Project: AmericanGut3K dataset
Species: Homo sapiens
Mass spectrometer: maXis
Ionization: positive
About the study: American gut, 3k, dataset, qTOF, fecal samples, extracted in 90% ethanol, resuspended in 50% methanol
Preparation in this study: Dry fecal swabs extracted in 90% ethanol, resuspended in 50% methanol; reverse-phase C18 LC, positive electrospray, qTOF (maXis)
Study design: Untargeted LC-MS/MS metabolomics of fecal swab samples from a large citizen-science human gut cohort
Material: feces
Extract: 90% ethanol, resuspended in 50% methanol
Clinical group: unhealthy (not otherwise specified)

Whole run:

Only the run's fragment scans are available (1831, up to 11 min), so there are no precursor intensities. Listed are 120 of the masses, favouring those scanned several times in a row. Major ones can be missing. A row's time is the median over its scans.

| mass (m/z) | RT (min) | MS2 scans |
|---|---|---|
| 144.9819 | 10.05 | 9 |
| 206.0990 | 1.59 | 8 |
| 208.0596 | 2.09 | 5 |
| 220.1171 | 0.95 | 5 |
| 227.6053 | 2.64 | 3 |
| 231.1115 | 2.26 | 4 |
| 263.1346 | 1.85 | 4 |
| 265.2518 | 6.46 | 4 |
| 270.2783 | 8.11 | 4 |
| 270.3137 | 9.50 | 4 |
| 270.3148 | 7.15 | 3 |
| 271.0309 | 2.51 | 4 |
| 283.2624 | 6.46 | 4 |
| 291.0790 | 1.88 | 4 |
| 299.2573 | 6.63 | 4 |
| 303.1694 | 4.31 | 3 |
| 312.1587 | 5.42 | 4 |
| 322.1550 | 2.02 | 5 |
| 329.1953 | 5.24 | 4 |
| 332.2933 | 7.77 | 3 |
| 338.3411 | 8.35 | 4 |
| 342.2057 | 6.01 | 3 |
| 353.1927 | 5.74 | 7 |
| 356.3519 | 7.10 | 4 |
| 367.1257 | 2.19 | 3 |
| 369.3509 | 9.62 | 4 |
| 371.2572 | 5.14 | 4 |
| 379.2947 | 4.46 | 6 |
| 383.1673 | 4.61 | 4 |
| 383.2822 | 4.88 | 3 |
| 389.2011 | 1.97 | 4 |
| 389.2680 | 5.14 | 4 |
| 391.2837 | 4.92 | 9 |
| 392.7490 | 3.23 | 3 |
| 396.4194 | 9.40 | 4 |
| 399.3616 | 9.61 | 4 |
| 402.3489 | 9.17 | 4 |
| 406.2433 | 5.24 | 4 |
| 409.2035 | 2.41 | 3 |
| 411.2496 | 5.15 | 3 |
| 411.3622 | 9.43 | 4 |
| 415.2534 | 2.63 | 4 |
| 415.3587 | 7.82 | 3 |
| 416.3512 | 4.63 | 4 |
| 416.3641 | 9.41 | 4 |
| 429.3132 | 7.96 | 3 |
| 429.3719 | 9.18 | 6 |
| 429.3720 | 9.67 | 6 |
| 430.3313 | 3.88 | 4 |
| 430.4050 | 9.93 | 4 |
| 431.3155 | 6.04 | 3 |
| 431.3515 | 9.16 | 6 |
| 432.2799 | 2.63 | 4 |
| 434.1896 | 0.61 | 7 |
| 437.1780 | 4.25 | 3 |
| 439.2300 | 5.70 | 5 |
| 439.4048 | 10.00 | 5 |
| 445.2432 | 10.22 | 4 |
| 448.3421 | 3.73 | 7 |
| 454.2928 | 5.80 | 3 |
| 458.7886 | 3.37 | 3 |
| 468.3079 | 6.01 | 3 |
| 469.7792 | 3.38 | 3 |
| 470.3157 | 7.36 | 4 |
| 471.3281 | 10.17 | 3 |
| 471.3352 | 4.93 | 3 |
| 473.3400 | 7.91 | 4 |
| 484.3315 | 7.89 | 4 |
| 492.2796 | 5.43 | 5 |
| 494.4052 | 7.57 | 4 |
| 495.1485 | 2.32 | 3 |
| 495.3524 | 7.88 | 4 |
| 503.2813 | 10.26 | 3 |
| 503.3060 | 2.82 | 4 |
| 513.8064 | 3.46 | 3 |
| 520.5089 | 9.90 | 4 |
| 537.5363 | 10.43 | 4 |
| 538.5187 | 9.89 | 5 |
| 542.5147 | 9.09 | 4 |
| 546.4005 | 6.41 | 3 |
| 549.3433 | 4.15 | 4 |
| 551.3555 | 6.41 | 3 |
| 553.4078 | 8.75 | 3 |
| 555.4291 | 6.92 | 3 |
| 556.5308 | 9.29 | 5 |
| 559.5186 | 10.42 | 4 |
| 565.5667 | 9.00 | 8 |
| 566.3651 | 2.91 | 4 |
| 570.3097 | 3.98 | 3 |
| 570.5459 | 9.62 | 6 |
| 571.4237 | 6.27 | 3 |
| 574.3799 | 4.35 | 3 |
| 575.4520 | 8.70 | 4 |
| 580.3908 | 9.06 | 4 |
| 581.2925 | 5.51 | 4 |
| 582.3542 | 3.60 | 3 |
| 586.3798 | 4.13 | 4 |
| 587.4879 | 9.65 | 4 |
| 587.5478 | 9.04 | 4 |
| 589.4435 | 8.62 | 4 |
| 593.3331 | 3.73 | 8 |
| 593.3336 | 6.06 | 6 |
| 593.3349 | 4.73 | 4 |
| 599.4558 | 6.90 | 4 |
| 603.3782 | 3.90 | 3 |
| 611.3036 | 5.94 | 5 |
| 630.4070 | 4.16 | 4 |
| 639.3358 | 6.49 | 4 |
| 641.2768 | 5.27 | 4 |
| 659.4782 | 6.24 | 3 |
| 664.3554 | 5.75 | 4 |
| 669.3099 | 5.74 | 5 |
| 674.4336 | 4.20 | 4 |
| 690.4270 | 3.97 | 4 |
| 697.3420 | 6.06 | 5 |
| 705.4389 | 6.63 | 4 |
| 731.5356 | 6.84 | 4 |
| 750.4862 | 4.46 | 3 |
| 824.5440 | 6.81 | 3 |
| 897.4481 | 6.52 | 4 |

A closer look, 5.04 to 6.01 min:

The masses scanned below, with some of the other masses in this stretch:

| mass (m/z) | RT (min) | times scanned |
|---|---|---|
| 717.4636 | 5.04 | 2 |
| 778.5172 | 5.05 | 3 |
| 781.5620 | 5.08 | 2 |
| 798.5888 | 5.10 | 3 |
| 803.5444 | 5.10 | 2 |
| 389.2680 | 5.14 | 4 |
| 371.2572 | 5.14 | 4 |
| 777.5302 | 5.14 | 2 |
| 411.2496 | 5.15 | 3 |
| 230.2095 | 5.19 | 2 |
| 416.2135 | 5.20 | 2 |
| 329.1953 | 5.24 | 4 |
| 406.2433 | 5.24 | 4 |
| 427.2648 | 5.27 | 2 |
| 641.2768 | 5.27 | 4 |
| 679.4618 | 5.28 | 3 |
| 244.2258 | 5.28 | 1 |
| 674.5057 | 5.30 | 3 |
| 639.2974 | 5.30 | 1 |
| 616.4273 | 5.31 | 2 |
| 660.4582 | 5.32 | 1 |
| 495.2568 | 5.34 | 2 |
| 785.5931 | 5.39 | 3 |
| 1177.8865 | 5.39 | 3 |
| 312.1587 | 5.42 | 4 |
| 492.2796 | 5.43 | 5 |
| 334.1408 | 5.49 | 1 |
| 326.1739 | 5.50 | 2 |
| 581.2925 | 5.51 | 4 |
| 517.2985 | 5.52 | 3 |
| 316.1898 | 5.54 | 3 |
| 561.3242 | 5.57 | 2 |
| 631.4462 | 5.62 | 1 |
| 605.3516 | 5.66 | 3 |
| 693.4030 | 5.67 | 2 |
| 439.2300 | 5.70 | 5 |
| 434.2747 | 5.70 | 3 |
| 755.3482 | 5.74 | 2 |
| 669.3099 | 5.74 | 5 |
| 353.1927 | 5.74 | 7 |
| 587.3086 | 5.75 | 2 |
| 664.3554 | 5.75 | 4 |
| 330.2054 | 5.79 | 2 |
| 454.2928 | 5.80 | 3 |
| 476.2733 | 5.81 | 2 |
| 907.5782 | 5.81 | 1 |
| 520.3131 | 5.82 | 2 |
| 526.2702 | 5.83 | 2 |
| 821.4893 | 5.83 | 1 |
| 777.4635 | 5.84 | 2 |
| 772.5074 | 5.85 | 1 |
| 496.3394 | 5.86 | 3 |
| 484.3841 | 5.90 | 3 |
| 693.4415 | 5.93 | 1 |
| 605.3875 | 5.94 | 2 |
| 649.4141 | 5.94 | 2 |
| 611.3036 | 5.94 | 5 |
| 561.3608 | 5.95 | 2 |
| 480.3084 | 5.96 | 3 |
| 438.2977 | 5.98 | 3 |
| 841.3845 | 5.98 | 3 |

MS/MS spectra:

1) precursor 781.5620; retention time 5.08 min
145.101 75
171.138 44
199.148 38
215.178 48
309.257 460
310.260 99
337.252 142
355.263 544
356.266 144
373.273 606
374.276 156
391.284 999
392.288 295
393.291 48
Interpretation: Ion formula C48H77O8+; adduct and structure open.
Peak formulas, by exact mass: 145.101 C11H13+; 171.138 C10H19O2+; 215.178 C16H23+; 309.257 C23H33+; 337.252 C24H33O+; 355.263 C24H35O2+; 373.273 C24H37O3+; 391.284 C24H39O4+

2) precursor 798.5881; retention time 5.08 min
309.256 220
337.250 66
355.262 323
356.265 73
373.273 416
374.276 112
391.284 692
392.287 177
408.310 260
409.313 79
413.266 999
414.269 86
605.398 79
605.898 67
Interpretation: Ion formula C48H80NO8+; adduct and structure open. Another ion of the same compound would help confirm this.
Peak formulas, by exact mass: 309.256 C23H33+; 337.250 C24H33O+; 355.262 C24H35O2+; 373.273 C24H37O3+; 391.284 C24H39O4+; 408.310 C24H42NO4+; 413.266 C26H37O4+

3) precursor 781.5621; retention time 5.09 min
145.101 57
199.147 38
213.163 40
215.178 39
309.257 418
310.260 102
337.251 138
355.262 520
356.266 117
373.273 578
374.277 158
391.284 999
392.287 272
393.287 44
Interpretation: Ion formula C48H77O8+; adduct and structure open.
Peak formulas, by exact mass: 145.101 C11H13+; 309.257 C23H33+; 337.251 C24H33O+; 355.262 C24H35O2+; 373.273 C24H37O3+; 391.284 C24H39O4+

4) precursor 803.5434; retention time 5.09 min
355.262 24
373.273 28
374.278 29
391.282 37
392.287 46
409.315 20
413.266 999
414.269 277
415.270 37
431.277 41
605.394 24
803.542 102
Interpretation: Ion formula C48H76NaO8+; adduct and structure open.

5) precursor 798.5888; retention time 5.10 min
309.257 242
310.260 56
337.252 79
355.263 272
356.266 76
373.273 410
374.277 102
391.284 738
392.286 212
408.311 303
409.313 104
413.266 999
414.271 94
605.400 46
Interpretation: Ion formula C48H80NO8+; adduct and structure open. Another ion of the same compound would help confirm this.
Peak formulas, by exact mass: 309.257 C23H33+; 337.252 C24H33O+; 355.263 C24H35O2+; 373.273 C24H37O3+; 391.284 C24H39O4+; 408.311 C24H42NO4+; 413.266 C26H37O4+; 605.400 C35H57O8+

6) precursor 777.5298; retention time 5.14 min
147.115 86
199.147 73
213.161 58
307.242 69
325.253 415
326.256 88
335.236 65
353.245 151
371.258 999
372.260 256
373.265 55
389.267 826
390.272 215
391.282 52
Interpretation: Ion formula C48H73O8+; adduct and structure open.
Peak formulas, by exact mass: 199.147 C15H19+; 307.242 C23H31+; 335.236 C24H31O+; 353.245 C24H33O2+; 371.258 C24H35O3+; 389.267 C24H37O4+; 391.282 C24H39O4+

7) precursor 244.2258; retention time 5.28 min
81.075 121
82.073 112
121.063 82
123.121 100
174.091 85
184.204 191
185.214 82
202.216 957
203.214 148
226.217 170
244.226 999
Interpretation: Likely formula C14H29NO2 ([M+H]+, ion C14H30NO2+).
Peak formulas, by exact mass: 184.204 C12H26N+; 202.216 C12H28NO+; 226.217 C14H28NO+; 244.226 C14H30NO2+ (precursor)
Candidates for C14H29NO2 [M+H]+, with the chance of each: CCCCCCCCCCN(CCO)C(C)=O (in silico): 21%; something else: 79%

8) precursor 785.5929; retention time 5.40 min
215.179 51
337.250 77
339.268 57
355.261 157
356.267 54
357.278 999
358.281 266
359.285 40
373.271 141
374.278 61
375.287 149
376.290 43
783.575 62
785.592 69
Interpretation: Ion formula C48H81O8+; adduct and structure open. Class: Steroids and steroid derivatives.
Peak formulas, by exact mass: 215.179 C16H23+; 337.250 C24H33O+; 339.268 C24H35O+; 355.261 C24H35O2+; 357.278 C24H37O2+; 373.271 C24H37O3+; 375.287 C24H39O3+; 785.592 C48H81O8+ (precursor)

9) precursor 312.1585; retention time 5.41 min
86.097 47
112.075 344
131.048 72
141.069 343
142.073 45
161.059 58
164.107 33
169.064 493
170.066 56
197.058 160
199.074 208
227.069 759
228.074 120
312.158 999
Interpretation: Likely Piperettine, O=C(C=CC=CC=Cc1ccc2c(c1)OCO2)N1CCCCC1 (C19H21NO3, [M+H]+). Class: Benzodioxoles.
Peak formulas, by exact mass: 86.097 C5H12N+; 112.075 C6H10NO+; 131.048 C9H7O+; 141.069 C11H9+; 161.059 C10H9O2+; 164.107 C10H14NO+; 169.064 C12H9O+; 197.058 C13H9O2+; 199.074 C13H11O2+; 227.069 C14H11O3+; 312.158 C19H22NO3+ (precursor)
Candidates for C19H21NO3 [M+H]+, with the chance of each: Piperettine, O=C(C=CC=CC=Cc1ccc2c(c1)OCO2)N1CCCCC1: 72%; something else: 28%

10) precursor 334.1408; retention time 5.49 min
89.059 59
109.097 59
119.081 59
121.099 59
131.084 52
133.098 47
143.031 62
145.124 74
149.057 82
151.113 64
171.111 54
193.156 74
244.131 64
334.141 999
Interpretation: Appears at about the same time as scan 9, and together they fit one molecule, C19H21NO3, as [M+H]+ there and [M+Na]+ here. That would make the ion C19H21NNaO3+.

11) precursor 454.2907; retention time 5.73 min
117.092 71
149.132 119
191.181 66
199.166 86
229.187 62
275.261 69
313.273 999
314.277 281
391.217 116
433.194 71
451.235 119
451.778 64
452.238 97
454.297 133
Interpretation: LPE 16:0, C21H44NO7P, [M+H]+; lysophosphatidylethanolamine by its class-specific fragments.
Peak formulas, by exact mass: 149.132 C11H17+; 313.273 C19H37O3+

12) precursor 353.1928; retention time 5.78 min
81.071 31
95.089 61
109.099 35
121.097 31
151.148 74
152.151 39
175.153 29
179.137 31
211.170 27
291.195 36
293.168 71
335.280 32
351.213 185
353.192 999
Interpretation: Tentative composition C17H30NaO6+.

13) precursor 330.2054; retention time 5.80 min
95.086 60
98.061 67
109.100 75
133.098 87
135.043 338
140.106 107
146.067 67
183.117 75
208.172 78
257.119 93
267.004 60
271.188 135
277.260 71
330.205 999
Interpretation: Likely formula C20H27NO3 ([M+H]+, ion C20H28NO3+).

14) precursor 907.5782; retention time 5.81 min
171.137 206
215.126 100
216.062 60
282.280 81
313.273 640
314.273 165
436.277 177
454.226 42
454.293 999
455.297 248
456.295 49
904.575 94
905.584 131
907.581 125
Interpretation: Comes out with scan 11, and the two masses fit one molecule, C21H44NO7P, as [M+H]+ there and [2M+H]+ here. So this ion is probably C42H89N2O14P2+.
Peak formulas, by exact mass: 171.137 C10H19O2+; 215.126 C11H19O4+; 216.062 C5H15NO6P+; 313.273 C19H37O3+; 907.581 C42H89N2O14P2+ (precursor)

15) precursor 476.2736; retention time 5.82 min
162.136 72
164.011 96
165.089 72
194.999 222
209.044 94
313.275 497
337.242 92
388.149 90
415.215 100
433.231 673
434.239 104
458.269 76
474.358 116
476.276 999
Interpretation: Appears at about the same time as scan 11, and the two masses fit one molecule, C21H44NO7P, as [M+H]+ there and [M+Na]+ here. Likely the lipid LPE 16:0 (C21H44NO7P, [M+Na]+).
Peak formulas, by exact mass: 165.089 C10H13O2+; 433.231 C19H39NaO7P+; 476.276 C21H44NNaO7P+ (precursor)

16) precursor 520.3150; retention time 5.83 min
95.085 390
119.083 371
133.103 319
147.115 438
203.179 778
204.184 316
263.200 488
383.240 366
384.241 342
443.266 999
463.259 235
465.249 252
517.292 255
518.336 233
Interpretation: Tentative composition C25H46NO10+. A better scan would help confirm this.

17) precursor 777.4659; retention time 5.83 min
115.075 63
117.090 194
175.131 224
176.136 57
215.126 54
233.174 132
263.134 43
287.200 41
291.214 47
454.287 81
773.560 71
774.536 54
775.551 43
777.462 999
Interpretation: Tentative composition C37H70NaO15+. Another ion of the same compound would help confirm this.
Peak formulas, by exact mass: 115.075 C6H11O2+; 117.090 C6H13O2+; 175.131 C9H19O3+; 215.126 C11H19O4+; 233.174 C12H25O4+; 287.200 C19H27O2+; 291.214 C15H31O5+; 777.462 C37H70NaO15+ (precursor)

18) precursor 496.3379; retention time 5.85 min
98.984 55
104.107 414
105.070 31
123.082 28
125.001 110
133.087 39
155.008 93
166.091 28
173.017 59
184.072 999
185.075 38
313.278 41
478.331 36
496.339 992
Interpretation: LPC 16:0, C24H50NO7P, [M+H]+; lysophosphatidylcholine by its class-specific fragments. The spectrum gives chain length, not branching or attachment site.
Peak formulas, by exact mass: 98.984 H4O4P+; 104.107 C5H14NO+; 184.072 C5H15NO4P+; 496.339 C24H51NO7P+ (precursor)

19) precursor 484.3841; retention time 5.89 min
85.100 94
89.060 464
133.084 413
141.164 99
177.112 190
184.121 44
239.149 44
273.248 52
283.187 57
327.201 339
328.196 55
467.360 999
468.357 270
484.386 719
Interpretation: Tentative composition C24H54NO8+. A better scan would help confirm this.

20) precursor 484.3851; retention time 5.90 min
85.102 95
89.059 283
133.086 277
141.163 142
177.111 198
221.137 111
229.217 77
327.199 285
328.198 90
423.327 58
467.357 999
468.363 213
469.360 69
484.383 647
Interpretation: [M+NH4]+ of C24H50O8; a weak lead is CCCCCCCCCCOCCOCCOCCOCCOCCOCCOCCO or something close to it.
Peak formulas, by exact mass: 85.102 C6H13+; 89.059 C4H9O2+; 133.086 C6H13O3+; 141.163 C10H21+; 177.111 C8H17O4+; 221.137 C10H21O5+; 229.217 C14H29O2+; 327.199 C14H31O8+; 467.357 C24H51O8+; 484.383 C24H54NO8+ (precursor)

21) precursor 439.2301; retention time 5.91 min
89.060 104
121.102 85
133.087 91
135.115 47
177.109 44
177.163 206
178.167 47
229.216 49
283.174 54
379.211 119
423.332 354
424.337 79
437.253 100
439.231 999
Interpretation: Likely formula C21H36O8 ([M+Na]+, ion C21H36NaO8+).

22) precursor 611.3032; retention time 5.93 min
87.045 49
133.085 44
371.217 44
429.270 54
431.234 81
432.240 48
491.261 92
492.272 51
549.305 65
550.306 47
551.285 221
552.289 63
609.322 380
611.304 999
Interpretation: Tentative composition C29H48NaO12+. A better scan would help confirm this.

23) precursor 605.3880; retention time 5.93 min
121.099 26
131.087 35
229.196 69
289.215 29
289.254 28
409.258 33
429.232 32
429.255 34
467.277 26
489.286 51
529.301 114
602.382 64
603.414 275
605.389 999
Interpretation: Ion formula C29H58NaO11+; adduct and structure open. Another ion of the same compound would help confirm this.

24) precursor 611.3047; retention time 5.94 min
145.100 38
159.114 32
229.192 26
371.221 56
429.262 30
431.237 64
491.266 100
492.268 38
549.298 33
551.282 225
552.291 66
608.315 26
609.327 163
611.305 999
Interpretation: Tentative composition C29H48NaO12+. A better scan would help confirm this.
Peak formulas, by exact mass: 145.100 C11H13+; 431.237 C23H36NaO6+; 549.298 C28H46NaO9+; 611.305 C29H48NaO12+ (precursor)

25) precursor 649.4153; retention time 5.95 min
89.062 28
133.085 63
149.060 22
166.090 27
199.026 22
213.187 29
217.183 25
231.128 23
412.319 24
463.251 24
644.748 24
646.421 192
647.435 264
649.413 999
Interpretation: Tentative composition C31H62NaO12+. Another ion of the same compound would help confirm this.

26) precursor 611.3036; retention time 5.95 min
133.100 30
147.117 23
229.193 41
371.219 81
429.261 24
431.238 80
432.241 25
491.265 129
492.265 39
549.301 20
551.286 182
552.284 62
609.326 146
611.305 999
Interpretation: Tentative composition C29H48NaO12+. A better scan would help confirm this.
Peak formulas, by exact mass: 133.100 C10H13+; 371.219 C21H32NaO4+; 431.238 C23H36NaO6+; 491.265 C27H39O8+; 549.301 C28H46NaO9+; 551.286 C29H43O10+; 611.305 C29H48NaO12+ (precursor)

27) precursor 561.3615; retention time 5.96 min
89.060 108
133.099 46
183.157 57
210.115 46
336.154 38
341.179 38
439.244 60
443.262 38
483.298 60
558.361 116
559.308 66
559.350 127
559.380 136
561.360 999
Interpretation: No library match. No formula scored well.

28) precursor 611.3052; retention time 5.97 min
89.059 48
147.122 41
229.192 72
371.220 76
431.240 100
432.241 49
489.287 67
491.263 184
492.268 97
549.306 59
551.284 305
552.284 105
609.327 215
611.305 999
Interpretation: Tentative composition C29H48NaO12+. A better scan would help confirm this.
Peak formulas, by exact mass: 89.059 C4H9O2+; 371.220 C21H32NaO4+; 431.240 C23H36NaO6+; 489.287 C21H45O12+; 491.263 C27H39O8+; 551.284 C29H43O10+; 611.305 C29H48NaO12+ (precursor)

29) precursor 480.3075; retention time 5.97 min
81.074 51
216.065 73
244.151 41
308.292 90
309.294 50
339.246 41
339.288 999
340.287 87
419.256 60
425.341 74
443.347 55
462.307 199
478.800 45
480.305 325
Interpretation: Lipid: LPE 18:1 (C23H46NO7P, [M+H]+). The chain is known only by its carbons and double bonds.
Peak formulas, by exact mass: 308.292 C20H38NO+; 339.288 C21H39O3+; 419.256 C21H40O6P+; 480.305 C23H47NO7P+ (precursor)

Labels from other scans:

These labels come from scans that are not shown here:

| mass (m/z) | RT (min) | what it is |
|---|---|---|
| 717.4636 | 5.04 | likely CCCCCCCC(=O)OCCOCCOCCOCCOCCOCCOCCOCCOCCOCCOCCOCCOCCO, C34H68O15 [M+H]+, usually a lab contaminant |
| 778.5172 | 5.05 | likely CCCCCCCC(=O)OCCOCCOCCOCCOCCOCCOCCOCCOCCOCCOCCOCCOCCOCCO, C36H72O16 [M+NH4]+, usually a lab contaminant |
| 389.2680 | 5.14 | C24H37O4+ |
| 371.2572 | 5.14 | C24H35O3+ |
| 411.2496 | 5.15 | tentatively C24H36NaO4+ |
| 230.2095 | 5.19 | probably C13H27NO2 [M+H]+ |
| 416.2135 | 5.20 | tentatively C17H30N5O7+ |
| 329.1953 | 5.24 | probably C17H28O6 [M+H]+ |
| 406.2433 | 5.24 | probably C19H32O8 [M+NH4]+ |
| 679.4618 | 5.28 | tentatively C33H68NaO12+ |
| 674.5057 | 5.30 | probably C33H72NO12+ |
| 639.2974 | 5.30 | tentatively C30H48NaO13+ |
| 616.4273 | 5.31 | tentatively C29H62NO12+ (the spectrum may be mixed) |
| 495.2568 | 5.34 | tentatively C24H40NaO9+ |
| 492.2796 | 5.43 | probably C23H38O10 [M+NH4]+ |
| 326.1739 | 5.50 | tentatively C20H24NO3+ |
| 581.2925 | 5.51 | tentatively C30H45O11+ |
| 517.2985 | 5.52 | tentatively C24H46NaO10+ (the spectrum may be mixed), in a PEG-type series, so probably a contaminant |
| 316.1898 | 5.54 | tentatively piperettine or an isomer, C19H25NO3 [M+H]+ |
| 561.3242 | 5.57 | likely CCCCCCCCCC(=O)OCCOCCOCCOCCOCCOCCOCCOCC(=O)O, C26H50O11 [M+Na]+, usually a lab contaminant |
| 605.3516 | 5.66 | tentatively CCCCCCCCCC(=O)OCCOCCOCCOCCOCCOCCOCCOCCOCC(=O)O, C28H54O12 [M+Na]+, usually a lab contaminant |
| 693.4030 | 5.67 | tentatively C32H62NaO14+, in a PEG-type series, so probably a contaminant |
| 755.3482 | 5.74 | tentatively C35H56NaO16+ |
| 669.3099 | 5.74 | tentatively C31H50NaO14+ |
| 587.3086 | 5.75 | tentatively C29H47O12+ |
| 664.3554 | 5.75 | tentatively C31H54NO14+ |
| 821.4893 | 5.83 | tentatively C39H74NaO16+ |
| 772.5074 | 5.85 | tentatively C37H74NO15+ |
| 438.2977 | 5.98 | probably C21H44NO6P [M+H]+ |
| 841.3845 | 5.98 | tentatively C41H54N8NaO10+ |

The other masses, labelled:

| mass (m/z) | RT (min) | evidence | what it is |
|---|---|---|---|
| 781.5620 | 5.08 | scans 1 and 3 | C48H77O8+ |
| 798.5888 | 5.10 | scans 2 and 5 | probably C48H80NO8+ |
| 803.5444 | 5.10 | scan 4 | C48H76NaO8+ |
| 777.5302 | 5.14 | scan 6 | C48H73O8+ |
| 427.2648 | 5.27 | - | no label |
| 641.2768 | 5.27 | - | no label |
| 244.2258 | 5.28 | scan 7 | probably C14H29NO2 [M+H]+ |
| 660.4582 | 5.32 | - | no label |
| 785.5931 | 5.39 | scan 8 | C48H81O8+ |
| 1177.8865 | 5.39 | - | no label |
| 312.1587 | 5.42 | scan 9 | likely Piperettine, C19H21NO3 [M+H]+ |
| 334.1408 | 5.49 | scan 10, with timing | probably [M+Na]+ of the molecule that gives 312.1587 (likely Piperettine) |
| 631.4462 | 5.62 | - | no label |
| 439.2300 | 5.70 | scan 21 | probably C21H36O8 [M+Na]+ |
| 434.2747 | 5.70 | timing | probably [M+NH4]+ of the molecule that gives 439.2300 (C21H36O8) |
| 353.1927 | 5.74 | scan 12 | tentatively C17H30NaO6+ |
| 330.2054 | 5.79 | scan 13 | probably C20H27NO3 [M+H]+ |
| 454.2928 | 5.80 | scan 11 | LPE 16:0, C21H44NO7P [M+H]+ |
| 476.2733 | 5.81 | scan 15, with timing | probably [M+Na]+ of the molecule that gives 454.2928 (LPE 16:0) |
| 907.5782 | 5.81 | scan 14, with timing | probably [2M+H]+ of the molecule that gives 454.2928 (LPE 16:0) |
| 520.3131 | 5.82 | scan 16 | tentatively C25H46NO10+ |
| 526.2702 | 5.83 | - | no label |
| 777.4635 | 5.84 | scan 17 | tentatively C37H70NaO15+ |
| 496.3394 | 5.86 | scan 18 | LPC 16:0, C24H50NO7P [M+H]+ |
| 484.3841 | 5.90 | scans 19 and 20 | tentatively CCCCCCCCCCOCCOCCOCCOCCOCCOCCOCCO or an isomer, C24H50O8 [M+NH4]+, usually a lab contaminant |
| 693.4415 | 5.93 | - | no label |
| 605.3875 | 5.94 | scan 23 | probably C29H58NaO11+ |
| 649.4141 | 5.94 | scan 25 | tentatively C31H62NaO12+ |
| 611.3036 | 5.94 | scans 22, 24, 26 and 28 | tentatively C29H48NaO12+ |
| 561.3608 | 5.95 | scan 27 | no label |
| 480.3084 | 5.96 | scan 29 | LPE 18:1, C23H46NO7P [M+H]+ |

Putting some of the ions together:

- At 5.42 min, 2 masses probably come from one molecule, likely Piperettine (C19H21NO3): 312.1587 [M+H]+ and 334.1408 [M+Na]+.
- At 5.70 min, 2 masses probably come from one molecule, C21H36O8: 439.2300 [M+Na]+ and 434.2747 [M+NH4]+.
- At 5.80 min, 3 masses probably come from one molecule, LPE 16:0 (C21H44NO7P): 454.2928 [M+H]+, 476.2733 [M+Na]+ and 907.5782 [2M+H]+.